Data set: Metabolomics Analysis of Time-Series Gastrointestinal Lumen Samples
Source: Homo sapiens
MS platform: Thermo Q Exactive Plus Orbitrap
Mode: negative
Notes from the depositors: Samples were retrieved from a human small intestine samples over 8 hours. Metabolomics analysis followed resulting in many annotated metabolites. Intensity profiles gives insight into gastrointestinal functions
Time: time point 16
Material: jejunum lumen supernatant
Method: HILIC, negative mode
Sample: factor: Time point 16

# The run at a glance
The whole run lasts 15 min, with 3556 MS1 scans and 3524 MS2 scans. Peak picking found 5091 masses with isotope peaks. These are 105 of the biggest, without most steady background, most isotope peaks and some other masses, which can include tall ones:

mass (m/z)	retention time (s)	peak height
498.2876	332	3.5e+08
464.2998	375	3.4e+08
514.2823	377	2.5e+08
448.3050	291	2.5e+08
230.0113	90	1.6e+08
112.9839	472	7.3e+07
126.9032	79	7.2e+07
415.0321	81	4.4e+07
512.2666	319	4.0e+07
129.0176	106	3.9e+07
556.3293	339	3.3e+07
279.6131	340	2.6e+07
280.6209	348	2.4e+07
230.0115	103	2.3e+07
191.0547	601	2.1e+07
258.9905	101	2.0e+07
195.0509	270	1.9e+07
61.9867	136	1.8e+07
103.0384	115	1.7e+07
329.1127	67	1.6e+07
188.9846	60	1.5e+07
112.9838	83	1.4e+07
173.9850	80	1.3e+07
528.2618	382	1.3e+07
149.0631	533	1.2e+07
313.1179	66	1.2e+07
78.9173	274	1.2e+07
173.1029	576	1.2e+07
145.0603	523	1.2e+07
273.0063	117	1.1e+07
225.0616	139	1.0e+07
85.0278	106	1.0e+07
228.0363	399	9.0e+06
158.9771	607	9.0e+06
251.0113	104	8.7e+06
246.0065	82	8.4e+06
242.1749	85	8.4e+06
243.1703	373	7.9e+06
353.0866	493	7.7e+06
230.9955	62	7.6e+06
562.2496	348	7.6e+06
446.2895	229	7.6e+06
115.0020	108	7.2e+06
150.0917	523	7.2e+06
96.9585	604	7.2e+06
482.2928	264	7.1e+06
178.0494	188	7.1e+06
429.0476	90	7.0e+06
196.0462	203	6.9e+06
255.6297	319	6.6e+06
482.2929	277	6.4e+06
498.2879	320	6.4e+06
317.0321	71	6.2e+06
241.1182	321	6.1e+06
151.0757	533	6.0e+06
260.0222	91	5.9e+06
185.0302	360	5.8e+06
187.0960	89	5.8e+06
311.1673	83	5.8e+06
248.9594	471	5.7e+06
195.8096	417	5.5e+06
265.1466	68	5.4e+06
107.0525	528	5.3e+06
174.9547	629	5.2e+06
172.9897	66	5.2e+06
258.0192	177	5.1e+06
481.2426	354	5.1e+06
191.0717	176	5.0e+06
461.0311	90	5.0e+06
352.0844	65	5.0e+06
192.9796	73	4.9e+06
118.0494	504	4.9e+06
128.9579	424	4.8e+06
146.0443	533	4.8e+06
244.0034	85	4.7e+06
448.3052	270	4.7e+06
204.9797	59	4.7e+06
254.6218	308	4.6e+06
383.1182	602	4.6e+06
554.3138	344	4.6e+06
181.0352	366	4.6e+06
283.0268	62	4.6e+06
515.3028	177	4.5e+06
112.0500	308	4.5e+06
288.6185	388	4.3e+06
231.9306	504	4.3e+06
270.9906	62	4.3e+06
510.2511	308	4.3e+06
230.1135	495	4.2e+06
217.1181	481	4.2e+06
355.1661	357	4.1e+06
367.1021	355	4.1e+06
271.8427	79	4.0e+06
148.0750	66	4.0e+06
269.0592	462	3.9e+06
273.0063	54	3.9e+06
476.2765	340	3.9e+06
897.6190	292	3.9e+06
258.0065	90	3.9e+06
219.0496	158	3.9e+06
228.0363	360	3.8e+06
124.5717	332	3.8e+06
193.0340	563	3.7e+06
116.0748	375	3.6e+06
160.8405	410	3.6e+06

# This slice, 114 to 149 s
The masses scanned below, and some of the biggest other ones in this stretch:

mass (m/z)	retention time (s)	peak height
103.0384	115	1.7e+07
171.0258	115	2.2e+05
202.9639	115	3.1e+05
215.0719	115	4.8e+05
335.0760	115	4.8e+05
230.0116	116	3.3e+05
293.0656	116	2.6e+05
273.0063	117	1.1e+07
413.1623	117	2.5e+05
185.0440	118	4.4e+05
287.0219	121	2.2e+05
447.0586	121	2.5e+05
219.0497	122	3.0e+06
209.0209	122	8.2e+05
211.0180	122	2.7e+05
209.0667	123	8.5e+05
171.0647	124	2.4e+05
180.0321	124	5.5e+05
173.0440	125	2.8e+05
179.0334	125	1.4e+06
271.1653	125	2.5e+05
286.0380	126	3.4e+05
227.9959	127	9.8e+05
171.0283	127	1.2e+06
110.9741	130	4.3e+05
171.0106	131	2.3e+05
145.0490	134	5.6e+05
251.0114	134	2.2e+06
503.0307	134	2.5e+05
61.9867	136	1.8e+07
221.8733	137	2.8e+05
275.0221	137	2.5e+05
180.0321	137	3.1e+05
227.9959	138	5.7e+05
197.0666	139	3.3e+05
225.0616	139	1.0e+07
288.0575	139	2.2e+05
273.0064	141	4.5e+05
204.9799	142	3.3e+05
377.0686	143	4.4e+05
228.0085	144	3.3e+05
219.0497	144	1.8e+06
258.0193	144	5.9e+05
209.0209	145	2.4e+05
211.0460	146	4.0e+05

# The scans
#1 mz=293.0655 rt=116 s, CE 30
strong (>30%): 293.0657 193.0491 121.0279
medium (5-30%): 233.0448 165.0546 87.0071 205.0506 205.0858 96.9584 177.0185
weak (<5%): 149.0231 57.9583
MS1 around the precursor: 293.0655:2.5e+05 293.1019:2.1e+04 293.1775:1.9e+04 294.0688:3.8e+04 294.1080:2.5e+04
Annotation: Composition C14H13O7-; not identified further.
Assigned peaks:
  87.0071 C3H3O3-
  121.0279 C7H5O2-
  149.0231 C8H5O3-
  165.0546 C9H9O3-
  177.0185 C9H5O4-
  193.0491 C10H9O4-
  205.0858 C12H13O3- (loss of C2O4)
  233.0448 C12H9O5- (loss of C2H4O2)
  293.0657 C14H13O7- precursor

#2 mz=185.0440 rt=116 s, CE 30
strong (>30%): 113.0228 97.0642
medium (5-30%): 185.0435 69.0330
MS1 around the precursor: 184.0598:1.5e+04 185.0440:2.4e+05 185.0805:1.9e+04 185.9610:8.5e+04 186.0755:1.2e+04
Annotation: Ion C8H9O5-, likely [M-H]- of C8H10O5; structure open.
Assigned peaks:
  69.0330 C4H5O-
  97.0642 C6H9O- (loss of C2O4)
  113.0228 C5H5O3- (loss of C3H4O2)
  185.0435 C8H9O5- precursor
Structure candidates for C8H10O5 [M-H]-, most likely first:
  3-(2,6-dioxooxan-3-yl)propanoic acid, O=C(O)CCC1CCC(=O)OC1=O: 16%
  other: 84%

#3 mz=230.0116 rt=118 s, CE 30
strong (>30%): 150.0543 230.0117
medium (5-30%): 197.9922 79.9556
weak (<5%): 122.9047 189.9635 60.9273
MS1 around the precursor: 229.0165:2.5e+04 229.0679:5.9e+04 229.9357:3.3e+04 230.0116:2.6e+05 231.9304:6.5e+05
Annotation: [M-H]- of C8H9NO5S; best candidate, uncertain: Paracetamol sulfate, CC(=O)Nc1ccc(OS(=O)(=O)O)cc1.
Assigned peaks:
  150.0543 C8H8NO2- (loss of SO3)
  230.0117 C8H8NO5S- precursor
Structure candidates for C8H9NO5S [M-H]-, most likely first:
  Paracetamol sulfate, CC(=O)Nc1ccc(OS(=O)(=O)O)cc1: 56%
  other: 44%

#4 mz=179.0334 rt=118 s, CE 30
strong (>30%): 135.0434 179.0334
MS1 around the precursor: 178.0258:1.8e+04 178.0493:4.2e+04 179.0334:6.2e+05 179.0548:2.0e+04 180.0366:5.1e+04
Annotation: Ion C9H7O4-, likely [M-H]- of C9H8O4; structure open. This scan alone may not settle the call.
Assigned peaks:
  135.0434 C8H7O2- (loss of CO2)
  179.0334 C9H7O4- precursor
Structure candidates for C9H8O4 [M-H]-, most likely first:
  Caffeic acid, O=C(O)C=Cc1ccc(O)c(O)c1: 28%
  2,3-Dihydroxycinnamic acid, O=C(O)C=Cc1cccc(O)c1O: 4%
  COC(=O)c1ccc(C(=O)O)cc1: 3%
  other: 65%

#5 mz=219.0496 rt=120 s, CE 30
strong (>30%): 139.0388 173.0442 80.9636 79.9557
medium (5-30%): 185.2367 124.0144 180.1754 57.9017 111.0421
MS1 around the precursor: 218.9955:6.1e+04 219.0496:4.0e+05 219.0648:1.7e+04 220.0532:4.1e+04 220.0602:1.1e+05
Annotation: Composition C8H11O7-; not identified further. This scan alone may not settle the call.

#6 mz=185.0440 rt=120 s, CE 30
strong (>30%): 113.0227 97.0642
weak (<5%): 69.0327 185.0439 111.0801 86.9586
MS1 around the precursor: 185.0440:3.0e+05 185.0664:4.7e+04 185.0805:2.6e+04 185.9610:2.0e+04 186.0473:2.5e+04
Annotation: Ion C8H9O5-, likely [M-H]- of C8H10O5; structure open.
Assigned peaks:
  69.0327 C4H5O-
  97.0642 C6H9O- (loss of C2O4)
  113.0227 C5H5O3- (loss of C3H4O2)
  185.0439 C8H9O5- precursor
Structure candidates for C8H10O5 [M-H]-, most likely first:
  3-(2,6-dioxooxan-3-yl)propanoic acid, O=C(O)CCC1CCC(=O)OC1=O: 16%
  other: 84%

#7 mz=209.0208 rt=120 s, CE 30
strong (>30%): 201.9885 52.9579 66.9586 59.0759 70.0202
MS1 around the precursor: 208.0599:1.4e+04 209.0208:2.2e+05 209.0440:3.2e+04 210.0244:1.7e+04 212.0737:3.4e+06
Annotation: Composition C7H10ClO5-; not identified further. This ion alone may not settle the call.

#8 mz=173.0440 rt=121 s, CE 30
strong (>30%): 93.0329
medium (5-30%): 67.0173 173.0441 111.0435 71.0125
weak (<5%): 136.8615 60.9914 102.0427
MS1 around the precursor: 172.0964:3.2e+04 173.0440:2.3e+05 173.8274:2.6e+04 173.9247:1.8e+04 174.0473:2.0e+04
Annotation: [M-H]- of C7H10O5; best candidate, uncertain: shikimic acid, O=C(O)C1=CC(O)C(O)C(O)C1.
Assigned peaks:
  67.0173 C4H3O-
  71.0125 C3H3O2-
  93.0329 C6H5O- (loss of CH4O4)
  111.0435 C6H7O2- (loss of CH2O3)
  173.0441 C7H9O5- precursor
Structure candidates for C7H10O5 [M-H]-, most likely first:
  shikimic acid, O=C(O)C1=CC(O)C(O)C(O)C1: 54%
  4,5,6-trihydroxycyclohex-2-ene-1-carboxylic acid, O=C(O)C1C=CC(O)C(O)C1O: 8%
  other: 38%

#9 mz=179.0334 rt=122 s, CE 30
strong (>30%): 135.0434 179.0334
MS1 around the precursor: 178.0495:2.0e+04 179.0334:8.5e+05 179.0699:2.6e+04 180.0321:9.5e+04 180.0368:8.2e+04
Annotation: Ion C9H7O4-, likely [M-H]- of C9H8O4; structure open. This scan alone may not settle the call.
Assigned peaks:
  135.0434 C8H7O2- (loss of CO2)
  179.0334 C9H7O4- precursor
Structure candidates for C9H8O4 [M-H]-, most likely first:
  Caffeic acid, O=C(O)C=Cc1ccc(O)c(O)c1: 28%
  2,3-Dihydroxycinnamic acid, O=C(O)C=Cc1cccc(O)c1O: 4%
  COC(=O)c1ccc(C(=O)O)cc1: 3%
  other: 65%

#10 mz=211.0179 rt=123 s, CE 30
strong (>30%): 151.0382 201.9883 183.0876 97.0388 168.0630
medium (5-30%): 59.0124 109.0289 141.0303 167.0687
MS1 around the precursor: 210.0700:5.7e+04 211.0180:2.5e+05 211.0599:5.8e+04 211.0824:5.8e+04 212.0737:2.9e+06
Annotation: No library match. No formula scored well. Low-mass fragments fit 109.0289 C6H5O2-, 59.0124 C2H3O2-.

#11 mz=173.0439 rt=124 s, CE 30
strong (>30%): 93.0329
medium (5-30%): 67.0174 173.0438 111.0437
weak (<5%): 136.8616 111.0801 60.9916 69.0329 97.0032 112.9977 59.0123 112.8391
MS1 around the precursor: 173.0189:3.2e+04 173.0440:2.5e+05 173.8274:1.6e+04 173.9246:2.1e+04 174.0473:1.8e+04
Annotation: [M-H]- of C7H10O5; best candidate, uncertain: shikimic acid, O=C(O)C1=CC(O)C(O)C(O)C1.
Assigned peaks:
  67.0174 C4H3O-
  93.0329 C6H5O- (loss of CH4O4)
  111.0437 C6H7O2- (loss of CH2O3)
  173.0438 C7H9O5- precursor
Structure candidates for C7H10O5 [M-H]-, most likely first:
  shikimic acid, O=C(O)C1=CC(O)C(O)C(O)C1: 53%
  4,5,6-trihydroxycyclohex-2-ene-1-carboxylic acid, O=C(O)C1C=CC(O)C(O)C1O: 8%
  other: 39%

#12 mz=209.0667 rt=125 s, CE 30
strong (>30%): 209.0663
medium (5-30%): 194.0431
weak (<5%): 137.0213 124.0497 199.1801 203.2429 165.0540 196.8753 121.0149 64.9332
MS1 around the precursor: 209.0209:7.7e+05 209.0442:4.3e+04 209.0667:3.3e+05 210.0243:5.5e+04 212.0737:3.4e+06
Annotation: [M-H]- of C8H10N4O3, probably 1,3,7-trimethyluric acid, Cn1c(=O)c2c(nc(O)n2C)n(C)c1=O. The spectrum may be mixed.
Assigned peaks:
  121.0149 C4HN4O- (loss of C4H8O2)
  124.0497 C5H6N3O- (loss of C3H3NO2)
  137.0213 C5H3N3O2-•
  194.0431 C7H6N4O3-•
  209.0663 C8H9N4O3- precursor
Structure candidates for C8H10N4O3 [M-H]-, most likely first:
  1,3,7-trimethyluric acid, Cn1c(=O)c2c(nc(O)n2C)n(C)c1=O: 74%
  1,7,9-trimethyl-3H-purine-2,6,8-trione, Cn1c(=O)[nH]c2c(c1=O)n(C)c(=O)n2C: 4%
  1,3,9-trimethyluric acid, Cn1c(=O)c2[nH]c(=O)n(C)c2n(C)c1=O: 3%
  other: 19%

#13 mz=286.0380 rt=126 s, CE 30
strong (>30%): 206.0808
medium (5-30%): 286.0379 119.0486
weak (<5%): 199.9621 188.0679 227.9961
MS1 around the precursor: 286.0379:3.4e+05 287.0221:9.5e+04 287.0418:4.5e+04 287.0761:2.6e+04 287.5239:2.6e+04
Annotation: Ion C11H12NO6S-, likely [M-H]- of C11H13NO6S; structure open.
Assigned peaks:
  119.0486 C8H7O-
  206.0808 C11H12NO3- (loss of SO3)
  286.0379 C11H12NO6S- precursor

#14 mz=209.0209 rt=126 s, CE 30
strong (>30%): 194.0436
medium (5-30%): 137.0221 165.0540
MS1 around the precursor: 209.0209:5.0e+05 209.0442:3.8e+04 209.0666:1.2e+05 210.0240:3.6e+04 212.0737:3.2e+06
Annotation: Tentative composition C7H10ClO5-. This ion alone may not settle the call.

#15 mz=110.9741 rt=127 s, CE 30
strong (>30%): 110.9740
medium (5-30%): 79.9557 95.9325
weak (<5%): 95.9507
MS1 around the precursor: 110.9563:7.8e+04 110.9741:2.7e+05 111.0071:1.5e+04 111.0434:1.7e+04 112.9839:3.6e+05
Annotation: Likely inorganic or metal-containing ion.

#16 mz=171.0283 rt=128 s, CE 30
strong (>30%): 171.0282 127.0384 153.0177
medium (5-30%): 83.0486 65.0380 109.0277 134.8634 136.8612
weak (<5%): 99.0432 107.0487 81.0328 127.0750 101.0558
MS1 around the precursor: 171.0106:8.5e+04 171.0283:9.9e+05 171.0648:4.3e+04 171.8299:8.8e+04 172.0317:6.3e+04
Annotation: Ion C7H7O5-, likely [M-H]- of C7H8O5; structure open.
Assigned peaks:
  65.0380 C5H5-
  83.0486 C5H7O- (loss of C2O4)
  99.0432 C5H7O2- (loss of C2O3)
  109.0277 C6H5O2- (loss of CH2O3)
  127.0384 C6H7O3- (loss of CO2)
  153.0177 C7H5O4- (loss of H2O)
  171.0282 C7H7O5- precursor
Structure candidates for C7H8O5 [M-H]-, most likely first:
  3,4,5-trihydroxycyclohexa-1,3-diene-1-carboxylic acid, O=C(O)C1=CC(O)=C(O)C(O)C1: 7%
  3,4-dihydroxy-5-oxocyclohex-3-ene-1-carboxylic acid, O=C1CC(C(=O)O)CC(O)=C1O: 7%
  3-dehydroshikimate, O=C(O)C1=CC(=O)C(O)C(O)C1: 5%
  other: 81%

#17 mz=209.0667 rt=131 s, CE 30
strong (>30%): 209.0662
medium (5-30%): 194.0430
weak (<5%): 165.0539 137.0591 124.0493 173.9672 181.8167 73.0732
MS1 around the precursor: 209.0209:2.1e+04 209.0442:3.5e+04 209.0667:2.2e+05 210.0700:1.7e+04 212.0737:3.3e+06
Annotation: [M-H]- of C8H10N4O3, probably 1,3,7-trimethyluric acid, Cn1c(=O)c2c(nc(O)n2C)n(C)c1=O.
Assigned peaks:
  124.0493 C5H6N3O- (loss of C3H3NO2)
  165.0539 C7H7N3O2-•
  194.0430 C7H6N4O3-•
  209.0662 C8H9N4O3- precursor
Structure candidates for C8H10N4O3 [M-H]-, most likely first:
  1,3,7-trimethyluric acid, Cn1c(=O)c2c(nc(O)n2C)n(C)c1=O: 72%
  1,7,9-trimethyl-3H-purine-2,6,8-trione, Cn1c(=O)[nH]c2c(c1=O)n(C)c(=O)n2C: 4%
  1,3,9-trimethyluric acid, Cn1c(=O)c2[nH]c(=O)n(C)c2n(C)c1=O: 3%
  other: 21%

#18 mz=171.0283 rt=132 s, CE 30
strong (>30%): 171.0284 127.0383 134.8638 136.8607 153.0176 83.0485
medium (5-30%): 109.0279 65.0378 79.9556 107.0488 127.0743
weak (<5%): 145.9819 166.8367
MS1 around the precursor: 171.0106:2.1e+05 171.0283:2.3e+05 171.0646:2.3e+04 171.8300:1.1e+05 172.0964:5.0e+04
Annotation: Composition C7H7O5-; not identified further.
Assigned peaks:
  65.0378 C5H5-
  83.0485 C5H7O- (loss of C2O4)
  109.0279 C6H5O2- (loss of CH2O3)
  127.0383 C6H7O3- (loss of CO2)
  153.0176 C7H5O4- (loss of H2O)
  171.0284 C7H7O5- precursor

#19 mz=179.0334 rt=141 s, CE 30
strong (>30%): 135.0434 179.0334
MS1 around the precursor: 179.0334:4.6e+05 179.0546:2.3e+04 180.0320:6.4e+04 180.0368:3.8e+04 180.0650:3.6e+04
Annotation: Ion C9H7O4-, likely [M-H]- of C9H8O4; structure open. This scan alone may not settle the call.
Assigned peaks:
  135.0434 C8H7O2- (loss of CO2)
  179.0334 C9H7O4- precursor
Structure candidates for C9H8O4 [M-H]-, most likely first:
  Caffeic acid, O=C(O)C=Cc1ccc(O)c(O)c1: 31%
  Umbellic acid, O=C(O)C=Cc1ccc(O)cc1O: 5%
  2,5-Dihydroxycinnamic acid, O=C(O)C=Cc1cc(O)ccc1O: 3%
  2,3-Dihydroxycinnamic acid, O=C(O)C=Cc1cccc(O)c1O: 3%
  other: 58%

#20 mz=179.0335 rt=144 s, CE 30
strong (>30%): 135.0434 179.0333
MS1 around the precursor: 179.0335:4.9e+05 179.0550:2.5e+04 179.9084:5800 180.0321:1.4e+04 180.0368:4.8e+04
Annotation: Ion C9H7O4-, likely [M-H]- of C9H8O4; structure open. This scan alone may not settle the call.
Assigned peaks:
  135.0434 C8H7O2- (loss of CO2)
  179.0333 C9H7O4- precursor
Structure candidates for C9H8O4 [M-H]-, most likely first:
  Caffeic acid, O=C(O)C=Cc1ccc(O)c(O)c1: 31%
  Umbellic acid, O=C(O)C=Cc1ccc(O)cc1O: 5%
  2,5-Dihydroxycinnamic acid, O=C(O)C=Cc1cc(O)ccc1O: 3%
  2,3-Dihydroxycinnamic acid, O=C(O)C=Cc1cccc(O)c1O: 3%
  other: 58%

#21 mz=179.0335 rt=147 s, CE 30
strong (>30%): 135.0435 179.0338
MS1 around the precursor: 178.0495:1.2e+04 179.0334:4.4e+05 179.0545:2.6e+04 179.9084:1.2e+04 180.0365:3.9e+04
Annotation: Ion C9H7O4-, likely [M-H]- of C9H8O4; structure open. This scan alone may not settle the call.
Assigned peaks:
  135.0435 C8H7O2- (loss of CO2)
  179.0338 C9H7O4- precursor
Structure candidates for C9H8O4 [M-H]-, most likely first:
  Caffeic acid, O=C(O)C=Cc1ccc(O)c(O)c1: 31%
  Umbellic acid, O=C(O)C=Cc1ccc(O)cc1O: 5%
  2,5-Dihydroxycinnamic acid, O=C(O)C=Cc1cc(O)ccc1O: 3%
  2,3-Dihydroxycinnamic acid, O=C(O)C=Cc1cccc(O)c1O: 3%
  other: 58%

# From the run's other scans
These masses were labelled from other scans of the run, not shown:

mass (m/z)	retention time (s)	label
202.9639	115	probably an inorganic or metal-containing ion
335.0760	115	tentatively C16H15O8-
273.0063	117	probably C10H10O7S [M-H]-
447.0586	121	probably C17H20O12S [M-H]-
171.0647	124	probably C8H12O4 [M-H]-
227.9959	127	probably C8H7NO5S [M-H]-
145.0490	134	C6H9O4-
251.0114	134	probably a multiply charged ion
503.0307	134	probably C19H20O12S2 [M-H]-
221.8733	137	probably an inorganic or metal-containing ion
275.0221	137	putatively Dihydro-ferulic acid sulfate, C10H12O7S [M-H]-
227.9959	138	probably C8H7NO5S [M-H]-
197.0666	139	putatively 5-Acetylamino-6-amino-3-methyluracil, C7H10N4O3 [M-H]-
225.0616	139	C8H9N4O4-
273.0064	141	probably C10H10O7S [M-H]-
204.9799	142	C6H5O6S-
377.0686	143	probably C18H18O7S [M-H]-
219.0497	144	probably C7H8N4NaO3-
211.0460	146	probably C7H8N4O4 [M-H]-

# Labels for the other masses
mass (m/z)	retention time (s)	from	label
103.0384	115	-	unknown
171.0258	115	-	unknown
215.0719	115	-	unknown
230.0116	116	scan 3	tentatively Paracetamol sulfate, C8H9NO5S [M-H]-
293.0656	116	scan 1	C14H13O7-
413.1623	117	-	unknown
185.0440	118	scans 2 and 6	probably C8H10O5 [M-H]-
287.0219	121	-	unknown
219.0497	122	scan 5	probably C8H11O7-
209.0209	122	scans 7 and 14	probably C7H10ClO5-
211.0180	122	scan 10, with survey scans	probably an isotope peak of 209.0209
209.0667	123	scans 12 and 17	likely 1,3,7-trimethyluric acid, C8H10N4O3 [M-H]- (the spectrum may be mixed)
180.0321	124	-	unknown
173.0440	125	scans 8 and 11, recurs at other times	tentatively shikimic acid, C7H10O5 [M-H]- (perhaps background, or a peak's tail)
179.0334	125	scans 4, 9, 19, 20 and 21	probably C9H8O4 [M-H]-
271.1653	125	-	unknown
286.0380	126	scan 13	probably C11H13NO6S [M-H]-
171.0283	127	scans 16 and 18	probably C7H8O5 [M-H]-
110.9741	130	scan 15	probably an inorganic or metal-containing ion
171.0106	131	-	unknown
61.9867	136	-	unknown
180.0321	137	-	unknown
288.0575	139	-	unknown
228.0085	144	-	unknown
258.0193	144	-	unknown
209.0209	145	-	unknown